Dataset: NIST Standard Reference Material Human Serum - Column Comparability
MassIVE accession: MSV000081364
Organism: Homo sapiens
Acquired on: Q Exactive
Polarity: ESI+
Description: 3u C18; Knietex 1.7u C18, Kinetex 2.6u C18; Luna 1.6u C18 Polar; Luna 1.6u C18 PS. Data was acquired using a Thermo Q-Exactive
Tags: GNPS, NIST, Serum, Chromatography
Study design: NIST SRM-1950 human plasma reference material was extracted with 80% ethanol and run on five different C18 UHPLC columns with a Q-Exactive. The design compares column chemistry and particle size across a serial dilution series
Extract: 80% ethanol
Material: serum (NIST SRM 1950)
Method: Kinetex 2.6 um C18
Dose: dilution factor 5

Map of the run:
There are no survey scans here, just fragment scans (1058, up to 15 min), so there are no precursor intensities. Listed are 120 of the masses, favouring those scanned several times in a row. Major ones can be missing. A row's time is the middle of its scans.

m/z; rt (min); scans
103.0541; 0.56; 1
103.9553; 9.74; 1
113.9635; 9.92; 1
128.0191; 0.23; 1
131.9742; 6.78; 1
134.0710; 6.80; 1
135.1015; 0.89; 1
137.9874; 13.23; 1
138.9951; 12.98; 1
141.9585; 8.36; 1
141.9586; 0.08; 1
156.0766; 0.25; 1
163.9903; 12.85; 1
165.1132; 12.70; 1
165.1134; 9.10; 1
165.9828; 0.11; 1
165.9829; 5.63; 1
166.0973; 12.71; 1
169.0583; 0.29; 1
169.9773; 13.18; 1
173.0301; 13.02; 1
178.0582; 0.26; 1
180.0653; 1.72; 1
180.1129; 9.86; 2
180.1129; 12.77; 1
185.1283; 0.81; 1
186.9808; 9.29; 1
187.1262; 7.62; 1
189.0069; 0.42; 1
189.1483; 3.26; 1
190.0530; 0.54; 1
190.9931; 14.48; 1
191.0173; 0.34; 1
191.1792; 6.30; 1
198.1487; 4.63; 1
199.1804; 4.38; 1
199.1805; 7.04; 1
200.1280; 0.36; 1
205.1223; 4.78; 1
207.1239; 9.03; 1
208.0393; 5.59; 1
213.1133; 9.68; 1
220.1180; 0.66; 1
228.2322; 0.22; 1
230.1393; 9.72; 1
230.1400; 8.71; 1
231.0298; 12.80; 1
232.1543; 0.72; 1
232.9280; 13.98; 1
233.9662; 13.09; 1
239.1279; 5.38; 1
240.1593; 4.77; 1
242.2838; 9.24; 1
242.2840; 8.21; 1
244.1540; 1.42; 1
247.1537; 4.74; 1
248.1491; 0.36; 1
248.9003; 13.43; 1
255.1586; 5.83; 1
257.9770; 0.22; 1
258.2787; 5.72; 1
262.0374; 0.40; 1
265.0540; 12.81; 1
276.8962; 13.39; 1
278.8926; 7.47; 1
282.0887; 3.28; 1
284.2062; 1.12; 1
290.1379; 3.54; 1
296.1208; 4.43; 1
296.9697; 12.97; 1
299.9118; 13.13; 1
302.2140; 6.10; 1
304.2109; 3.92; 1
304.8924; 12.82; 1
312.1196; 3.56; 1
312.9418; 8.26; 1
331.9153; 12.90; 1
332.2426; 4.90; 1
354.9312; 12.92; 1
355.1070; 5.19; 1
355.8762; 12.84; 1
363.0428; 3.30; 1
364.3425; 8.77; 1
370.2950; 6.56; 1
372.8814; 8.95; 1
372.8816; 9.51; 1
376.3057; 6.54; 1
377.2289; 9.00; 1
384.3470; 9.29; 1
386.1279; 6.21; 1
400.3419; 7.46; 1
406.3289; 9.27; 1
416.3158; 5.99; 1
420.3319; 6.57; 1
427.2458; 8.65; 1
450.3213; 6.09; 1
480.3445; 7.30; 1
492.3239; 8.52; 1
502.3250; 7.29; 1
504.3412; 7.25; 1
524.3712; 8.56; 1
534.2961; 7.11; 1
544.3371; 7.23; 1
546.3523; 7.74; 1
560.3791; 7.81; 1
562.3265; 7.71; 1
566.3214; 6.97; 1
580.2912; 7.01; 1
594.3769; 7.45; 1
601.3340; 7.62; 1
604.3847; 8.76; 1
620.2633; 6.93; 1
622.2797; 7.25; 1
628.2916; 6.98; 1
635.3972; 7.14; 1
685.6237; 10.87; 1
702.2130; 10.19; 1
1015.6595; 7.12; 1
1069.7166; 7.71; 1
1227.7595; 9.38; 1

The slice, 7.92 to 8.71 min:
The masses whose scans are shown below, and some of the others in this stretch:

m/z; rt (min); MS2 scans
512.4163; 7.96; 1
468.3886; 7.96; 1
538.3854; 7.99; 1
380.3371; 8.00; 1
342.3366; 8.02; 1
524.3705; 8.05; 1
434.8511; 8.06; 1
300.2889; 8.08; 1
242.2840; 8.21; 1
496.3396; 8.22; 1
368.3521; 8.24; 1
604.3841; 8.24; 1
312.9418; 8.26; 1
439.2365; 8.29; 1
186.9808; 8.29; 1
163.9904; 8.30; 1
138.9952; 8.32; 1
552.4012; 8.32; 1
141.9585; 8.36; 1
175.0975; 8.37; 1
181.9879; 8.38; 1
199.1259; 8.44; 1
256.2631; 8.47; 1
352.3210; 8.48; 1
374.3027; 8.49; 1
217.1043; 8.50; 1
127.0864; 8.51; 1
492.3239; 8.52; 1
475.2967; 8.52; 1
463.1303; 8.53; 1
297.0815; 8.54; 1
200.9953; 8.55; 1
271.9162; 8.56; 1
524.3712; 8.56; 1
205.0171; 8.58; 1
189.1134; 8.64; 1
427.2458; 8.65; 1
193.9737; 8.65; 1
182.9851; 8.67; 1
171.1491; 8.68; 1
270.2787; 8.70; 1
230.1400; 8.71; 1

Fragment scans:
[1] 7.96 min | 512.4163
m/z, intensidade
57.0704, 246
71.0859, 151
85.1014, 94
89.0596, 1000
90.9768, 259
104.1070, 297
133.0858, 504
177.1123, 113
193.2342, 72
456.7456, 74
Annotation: Composition C26H58NO8+; not identified further.
Peak formulas, by exact mass:
57.0704 C4H9+
71.0859 C5H11+
85.1014 C6H13+
89.0596 C4H9O2+
133.0858 C6H13O3+
177.1123 C8H17O4+

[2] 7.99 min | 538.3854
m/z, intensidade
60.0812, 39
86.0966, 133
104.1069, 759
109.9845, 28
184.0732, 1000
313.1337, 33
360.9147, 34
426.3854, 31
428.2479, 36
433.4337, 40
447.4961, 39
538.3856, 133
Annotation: [M+H]+ of LPC 19:0, C27H56NO7P (rule-based lipid annotation).
Peak formulas, by exact mass:
86.0966 C5H12N+
104.1069 C5H14NO+
184.0732 C5H15NO4P+
538.3856 C27H57NO7P+ (precursor)

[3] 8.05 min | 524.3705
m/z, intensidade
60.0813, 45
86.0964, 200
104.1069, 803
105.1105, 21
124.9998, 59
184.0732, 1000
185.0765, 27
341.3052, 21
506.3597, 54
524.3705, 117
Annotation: Lipid: LPC 18:0 (C26H54NO7P, [M+H]+).
Peak formulas, by exact mass:
60.0813 C3H10N+
86.0964 C5H12N+
104.1069 C5H14NO+
124.9998 C2H6O4P+
184.0732 C5H15NO4P+
506.3597 C26H53NO6P+ loss of H2O
524.3705 C26H55NO7P+ (precursor)

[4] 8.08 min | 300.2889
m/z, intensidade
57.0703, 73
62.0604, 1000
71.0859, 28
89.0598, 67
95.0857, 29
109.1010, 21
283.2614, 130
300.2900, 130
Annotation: Putatively Palmitoylethanolamide (C18H37NO2, [M+H]+): CCCCCCCCCCCCCCCC(=O)NCCO Chain, branch and double-bond positions are not determined.
Peak formulas, by exact mass:
57.0703 C4H9+
62.0604 C2H8NO+
71.0859 C5H11+
95.0857 C7H11+
109.1010 C8H13+
300.2900 C18H38NO2+ (precursor)

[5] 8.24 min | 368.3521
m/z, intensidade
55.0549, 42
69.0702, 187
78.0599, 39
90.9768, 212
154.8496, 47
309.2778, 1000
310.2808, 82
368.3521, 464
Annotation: Ion C23H46NO2+, likely [M]+ of C23H46NO2; structure open.
Peak formulas, by exact mass:
55.0549 C4H7+
69.0702 C5H9+
309.2778 C20H37O2+ loss of C3H9N
368.3521 C23H46NO2+ (precursor)

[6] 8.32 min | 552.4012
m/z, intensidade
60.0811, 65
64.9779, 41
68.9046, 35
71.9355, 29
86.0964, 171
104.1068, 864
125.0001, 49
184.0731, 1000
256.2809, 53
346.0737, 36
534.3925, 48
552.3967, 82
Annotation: lysophosphatidylcholine; LPC 20:0; C28H58NO7P; [M+H]+.
Peak formulas, by exact mass:
60.0811 C3H10N+
86.0964 C5H12N+
104.1068 C5H14NO+
125.0001 C2H6O4P+
184.0731 C5H15NO4P+
534.3925 C28H57NO6P+ loss of H2O
552.3967 C28H59NO7P+ (precursor)

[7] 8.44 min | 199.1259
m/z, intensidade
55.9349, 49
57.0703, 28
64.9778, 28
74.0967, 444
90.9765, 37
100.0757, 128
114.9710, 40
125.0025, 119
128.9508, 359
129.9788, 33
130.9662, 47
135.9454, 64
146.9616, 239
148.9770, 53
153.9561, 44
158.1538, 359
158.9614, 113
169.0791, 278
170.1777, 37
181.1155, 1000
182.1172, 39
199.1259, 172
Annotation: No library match. No formula scored well. Neutral losses: H2O to 181.1155. Fragments with one fitting formula: 74.0967 C4H12N+.

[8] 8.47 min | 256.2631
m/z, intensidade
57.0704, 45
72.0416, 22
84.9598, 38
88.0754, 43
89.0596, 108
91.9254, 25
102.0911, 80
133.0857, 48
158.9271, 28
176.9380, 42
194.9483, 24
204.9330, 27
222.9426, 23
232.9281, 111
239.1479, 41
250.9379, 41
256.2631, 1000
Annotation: Composition C16H34NO+; not identified further. This scan alone may not settle the call.

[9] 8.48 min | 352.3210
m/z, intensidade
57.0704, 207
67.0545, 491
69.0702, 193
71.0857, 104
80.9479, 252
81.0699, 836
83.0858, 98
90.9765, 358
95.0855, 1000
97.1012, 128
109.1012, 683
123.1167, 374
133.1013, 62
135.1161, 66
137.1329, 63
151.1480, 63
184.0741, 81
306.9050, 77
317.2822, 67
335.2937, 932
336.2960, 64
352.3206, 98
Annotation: Ion C22H42NO2+, likely [M+NH4]+ of C22H38O2; structure open. Class: Fatty Acyls.
Peak formulas, by exact mass:
57.0704 C4H9+
67.0545 C5H7+
69.0702 C5H9+
71.0857 C5H11+
81.0699 C6H9+
83.0858 C6H11+
95.0855 C7H11+
97.1012 C7H13+
109.1012 C8H13+
123.1167 C9H15+
133.1013 C10H13+
135.1161 C10H15+
137.1329 C10H17+
151.1480 C11H19+
335.2937 C22H39O2+ loss of NH3
352.3206 C22H42NO2+ (precursor)

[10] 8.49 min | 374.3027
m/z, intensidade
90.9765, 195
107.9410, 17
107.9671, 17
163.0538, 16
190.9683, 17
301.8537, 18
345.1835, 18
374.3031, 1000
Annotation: Composition C22H41NNaO2+; not identified further. This ion alone may not settle the call.

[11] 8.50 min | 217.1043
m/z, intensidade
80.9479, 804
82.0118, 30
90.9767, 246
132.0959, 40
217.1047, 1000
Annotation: Reads as inorganic or metal-containing ion. This scan alone may not settle the call.

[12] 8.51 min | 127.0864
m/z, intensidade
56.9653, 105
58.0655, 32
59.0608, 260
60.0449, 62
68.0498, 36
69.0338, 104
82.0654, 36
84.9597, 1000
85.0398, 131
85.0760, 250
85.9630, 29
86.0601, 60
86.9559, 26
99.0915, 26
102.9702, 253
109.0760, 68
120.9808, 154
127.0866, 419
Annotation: Ion C6H11N2O+, likely [M+H]+ of C6H10N2O; structure open.

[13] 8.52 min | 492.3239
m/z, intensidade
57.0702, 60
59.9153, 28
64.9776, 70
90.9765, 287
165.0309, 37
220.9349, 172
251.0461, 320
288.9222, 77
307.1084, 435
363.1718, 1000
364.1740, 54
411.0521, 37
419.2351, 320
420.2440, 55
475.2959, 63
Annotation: Tentatively bis(2,4-ditert-butylphenyl) hydrogen phosphate, CC(C)(C)c1ccc(OP(=O)(O)Oc2ccc(C(C)(C)C)cc2C(C)(C)C)c(C(C)(C)C)c1 or a related isomer (C28H43O4P, [M+NH4]+).
Chance of each structure for C28H43O4P [M+NH4]+:
bis(2,4-ditert-butylphenyl) hydrogen phosphate, CC(C)(C)c1ccc(OP(=O)(O)Oc2ccc(C(C)(C)C)cc2C(C)(C)C)c(C(C)(C)C)c1, p=38%
bis(2,6-ditert-butylphenyl) hydrogen phosphate, CC(C)(C)c1cccc(C(C)(C)C)c1OP(=O)(O)Oc1c(C(C)(C)C)cccc1C(C)(C)C, p=4%
bis(3,5-ditert-butylphenyl) hydrogen phosphate, CC(C)(C)c1cc(OP(=O)(O)Oc2cc(C(C)(C)C)cc(C(C)(C)C)c2)cc(C(C)(C)C)c1, p=3%
none of these, p=55%
Peak formulas, by exact mass:
57.0702 C4H9+
251.0461 C12H12O4P+
307.1084 C16H20O4P+ loss of C12H27N
363.1718 C20H28O4P+ loss of C8H19N
419.2351 C24H36O4P+ loss of C4H11N
475.2959 C28H44O4P+ loss of NH3

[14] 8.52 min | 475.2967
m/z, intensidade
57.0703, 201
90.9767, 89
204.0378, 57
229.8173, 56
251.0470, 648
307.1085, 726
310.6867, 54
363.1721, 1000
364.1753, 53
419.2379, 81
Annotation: Comes out with scan 13, and the two masses fit one molecule, C28H43O4P, as [M+NH4]+ there and [M+H]+ here. So this ion is probably C28H44O4P+.
Chance of each structure for C28H43O4P [M+H]+:
bis(2,4-ditert-butylphenyl) hydrogen phosphate, CC(C)(C)c1ccc(OP(=O)(O)Oc2ccc(C(C)(C)C)cc2C(C)(C)C)c(C(C)(C)C)c1, p=35%
none of these, p=65%
Peak formulas, by exact mass:
57.0703 C4H9+
251.0470 C12H12O4P+
307.1085 C16H20O4P+ loss of C12H24
363.1721 C20H28O4P+ loss of C8H16

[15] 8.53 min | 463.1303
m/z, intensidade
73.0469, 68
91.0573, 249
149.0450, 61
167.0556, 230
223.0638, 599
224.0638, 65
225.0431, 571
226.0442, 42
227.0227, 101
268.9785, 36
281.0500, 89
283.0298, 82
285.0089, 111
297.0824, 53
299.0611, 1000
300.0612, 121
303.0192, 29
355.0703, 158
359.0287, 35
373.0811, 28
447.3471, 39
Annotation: Reads as siloxane background ion.

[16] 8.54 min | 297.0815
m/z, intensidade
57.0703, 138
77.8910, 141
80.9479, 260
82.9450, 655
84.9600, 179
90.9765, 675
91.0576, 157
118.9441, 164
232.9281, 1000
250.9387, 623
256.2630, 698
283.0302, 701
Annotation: Reads as metal adduct ion. This scan alone may not settle the call.

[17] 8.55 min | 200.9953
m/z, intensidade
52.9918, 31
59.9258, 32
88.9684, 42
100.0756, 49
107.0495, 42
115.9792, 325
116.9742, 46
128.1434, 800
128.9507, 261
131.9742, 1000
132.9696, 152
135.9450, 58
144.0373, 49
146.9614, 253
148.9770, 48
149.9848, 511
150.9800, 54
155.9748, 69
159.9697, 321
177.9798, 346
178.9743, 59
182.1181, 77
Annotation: Reads as inorganic or metal-containing ion.

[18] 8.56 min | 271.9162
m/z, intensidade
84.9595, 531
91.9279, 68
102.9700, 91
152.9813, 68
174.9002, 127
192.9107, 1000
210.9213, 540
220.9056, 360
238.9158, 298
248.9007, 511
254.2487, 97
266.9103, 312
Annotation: Reads as inorganic or metal-containing ion.

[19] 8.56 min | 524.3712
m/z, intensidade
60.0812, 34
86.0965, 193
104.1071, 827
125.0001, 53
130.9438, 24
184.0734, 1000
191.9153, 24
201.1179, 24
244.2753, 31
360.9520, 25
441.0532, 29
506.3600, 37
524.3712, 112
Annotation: Lipid: LPC 18:0 (C26H54NO7P, [M+H]+).
Peak formulas, by exact mass:
86.0965 C5H12N+
104.1071 C5H14NO+
125.0001 C2H6O4P+
184.0734 C5H15NO4P+
524.3712 C26H55NO7P+ (precursor)

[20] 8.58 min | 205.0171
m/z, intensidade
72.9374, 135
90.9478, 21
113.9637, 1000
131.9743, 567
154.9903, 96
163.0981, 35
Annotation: Reads as inorganic or metal-containing ion.

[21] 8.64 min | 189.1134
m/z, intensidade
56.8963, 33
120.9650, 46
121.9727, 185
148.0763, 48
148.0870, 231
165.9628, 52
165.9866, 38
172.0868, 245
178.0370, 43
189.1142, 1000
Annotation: Composition C10H13N4+; not identified further.
Peak formulas, by exact mass:
148.0870 C8H10N3+ loss of C2H3N
172.0868 C10H10N3+ loss of NH3
189.1142 C10H13N4+ (precursor)

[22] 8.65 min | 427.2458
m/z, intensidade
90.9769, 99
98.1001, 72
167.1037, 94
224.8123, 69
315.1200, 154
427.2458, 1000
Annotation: Best ion formula, uncertain: C24H36NaO5+.
Peak formulas, by exact mass:
167.1037 C8H16NaO2+
315.1200 C16H20NaO5+ loss of C8H16
427.2458 C24H36NaO5+ (precursor)

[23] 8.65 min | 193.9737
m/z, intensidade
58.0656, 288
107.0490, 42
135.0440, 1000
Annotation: Reads as inorganic or metal-containing ion. This scan alone may not settle the call.

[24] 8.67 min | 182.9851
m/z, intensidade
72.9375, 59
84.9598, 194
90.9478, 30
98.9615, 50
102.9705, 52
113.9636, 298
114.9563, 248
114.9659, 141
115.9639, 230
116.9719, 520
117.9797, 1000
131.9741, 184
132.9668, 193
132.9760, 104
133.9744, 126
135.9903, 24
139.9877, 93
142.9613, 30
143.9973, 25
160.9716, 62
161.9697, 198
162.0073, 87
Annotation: Reads as inorganic or metal-containing ion.

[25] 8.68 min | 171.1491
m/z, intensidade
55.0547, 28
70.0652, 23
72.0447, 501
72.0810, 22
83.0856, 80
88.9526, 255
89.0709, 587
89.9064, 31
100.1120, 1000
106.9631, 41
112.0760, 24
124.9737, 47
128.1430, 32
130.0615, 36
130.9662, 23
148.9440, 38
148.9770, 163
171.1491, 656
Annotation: Ion C9H19N2O+, likely [M+H]+ of C9H18N2O; structure open.
Chance of each structure for C9H18N2O [M+H]+:
3-Cyclohexyl-1,1-dimethylurea, CN(C)C(=O)NC1CCCCC1, p=32%
1-Cyclohexyl-3-ethylurea, CCNC(=O)NC1CCCCC1, p=4%
none of these, p=64%
Peak formulas, by exact mass:
72.0447 C3H6NO+ loss of C6H13N
83.0856 C6H11+ loss of C3H8N2O
89.0709 C3H9N2O+ loss of C6H10
100.1120 C6H14N+ loss of C3H5NO
171.1491 C9H19N2O+ (precursor)

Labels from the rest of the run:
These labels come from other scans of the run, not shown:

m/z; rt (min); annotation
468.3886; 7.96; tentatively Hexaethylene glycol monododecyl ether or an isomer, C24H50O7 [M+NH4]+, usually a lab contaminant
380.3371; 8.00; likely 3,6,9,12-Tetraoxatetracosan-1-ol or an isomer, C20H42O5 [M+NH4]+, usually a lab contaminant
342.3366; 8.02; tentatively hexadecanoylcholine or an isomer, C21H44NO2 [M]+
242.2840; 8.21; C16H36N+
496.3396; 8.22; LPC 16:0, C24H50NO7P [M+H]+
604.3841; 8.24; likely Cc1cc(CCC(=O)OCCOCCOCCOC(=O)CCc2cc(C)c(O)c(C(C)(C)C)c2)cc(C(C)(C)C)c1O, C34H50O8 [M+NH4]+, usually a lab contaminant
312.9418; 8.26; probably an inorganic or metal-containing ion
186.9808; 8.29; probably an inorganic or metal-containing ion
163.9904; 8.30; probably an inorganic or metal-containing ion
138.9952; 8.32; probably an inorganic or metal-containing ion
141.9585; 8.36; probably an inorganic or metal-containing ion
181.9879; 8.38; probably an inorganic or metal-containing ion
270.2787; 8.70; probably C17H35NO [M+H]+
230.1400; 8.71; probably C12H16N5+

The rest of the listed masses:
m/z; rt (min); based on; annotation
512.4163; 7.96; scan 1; C26H58NO8+
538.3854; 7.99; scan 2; LPC 19:0, C27H56NO7P [M+H]+
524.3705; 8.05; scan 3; LPC 18:0, C26H54NO7P [M+H]+
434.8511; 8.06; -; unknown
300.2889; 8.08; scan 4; putatively Palmitoylethanolamide or an isomer, C18H37NO2 [M+H]+
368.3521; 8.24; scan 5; probably C23H46NO2 [M]+
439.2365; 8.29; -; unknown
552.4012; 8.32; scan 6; LPC 20:0, C28H58NO7P [M+H]+
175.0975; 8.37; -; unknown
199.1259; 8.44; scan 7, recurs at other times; unknown (perhaps background, or a peak's tail)
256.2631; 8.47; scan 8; probably C16H34NO+
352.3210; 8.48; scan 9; probably C22H38O2 [M+NH4]+
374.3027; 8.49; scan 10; probably C22H41NNaO2+
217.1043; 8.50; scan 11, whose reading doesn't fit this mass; unknown
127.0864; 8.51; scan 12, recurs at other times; probably C6H10N2O [M+H]+ (perhaps background, or a peak's tail)
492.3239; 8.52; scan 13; tentatively bis(2,4-ditert-butylphenyl) hydrogen phosphate or an isomer, C28H43O4P [M+NH4]+, usually a lab contaminant
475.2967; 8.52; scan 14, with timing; probably [M+H]+ of the molecule that gives 492.3239 (C28H43O4P), usually a lab contaminant
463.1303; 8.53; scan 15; probably a siloxane background ion
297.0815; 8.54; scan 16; probably a metal adduct ion
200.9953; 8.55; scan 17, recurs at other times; probably an inorganic or metal-containing ion (perhaps background, or a peak's tail)
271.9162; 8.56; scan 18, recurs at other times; probably an inorganic or metal-containing ion (perhaps background, or a peak's tail)
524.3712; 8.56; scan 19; LPC 18:0, C26H54NO7P [M+H]+
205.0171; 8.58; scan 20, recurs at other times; probably an inorganic or metal-containing ion (perhaps background, or a peak's tail)
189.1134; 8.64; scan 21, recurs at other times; C10H13N4+ (perhaps background, or a peak's tail)
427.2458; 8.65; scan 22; tentatively C24H36NaO5+
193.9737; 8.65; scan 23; probably an inorganic or metal-containing ion
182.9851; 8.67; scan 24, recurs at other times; probably an inorganic or metal-containing ion (perhaps background, or a peak's tail)
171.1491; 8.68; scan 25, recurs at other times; probably C9H18N2O [M+H]+ (perhaps background, or a peak's tail)

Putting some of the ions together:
- At 8.52 min, 2 masses probably come from one molecule, tentatively bis(2,4-ditert-butylphenyl) hydrogen phosphate or an isomer (C28H43O4P), usually a lab contaminant: 492.3239 [M+NH4]+ and 475.2967 [M+H]+.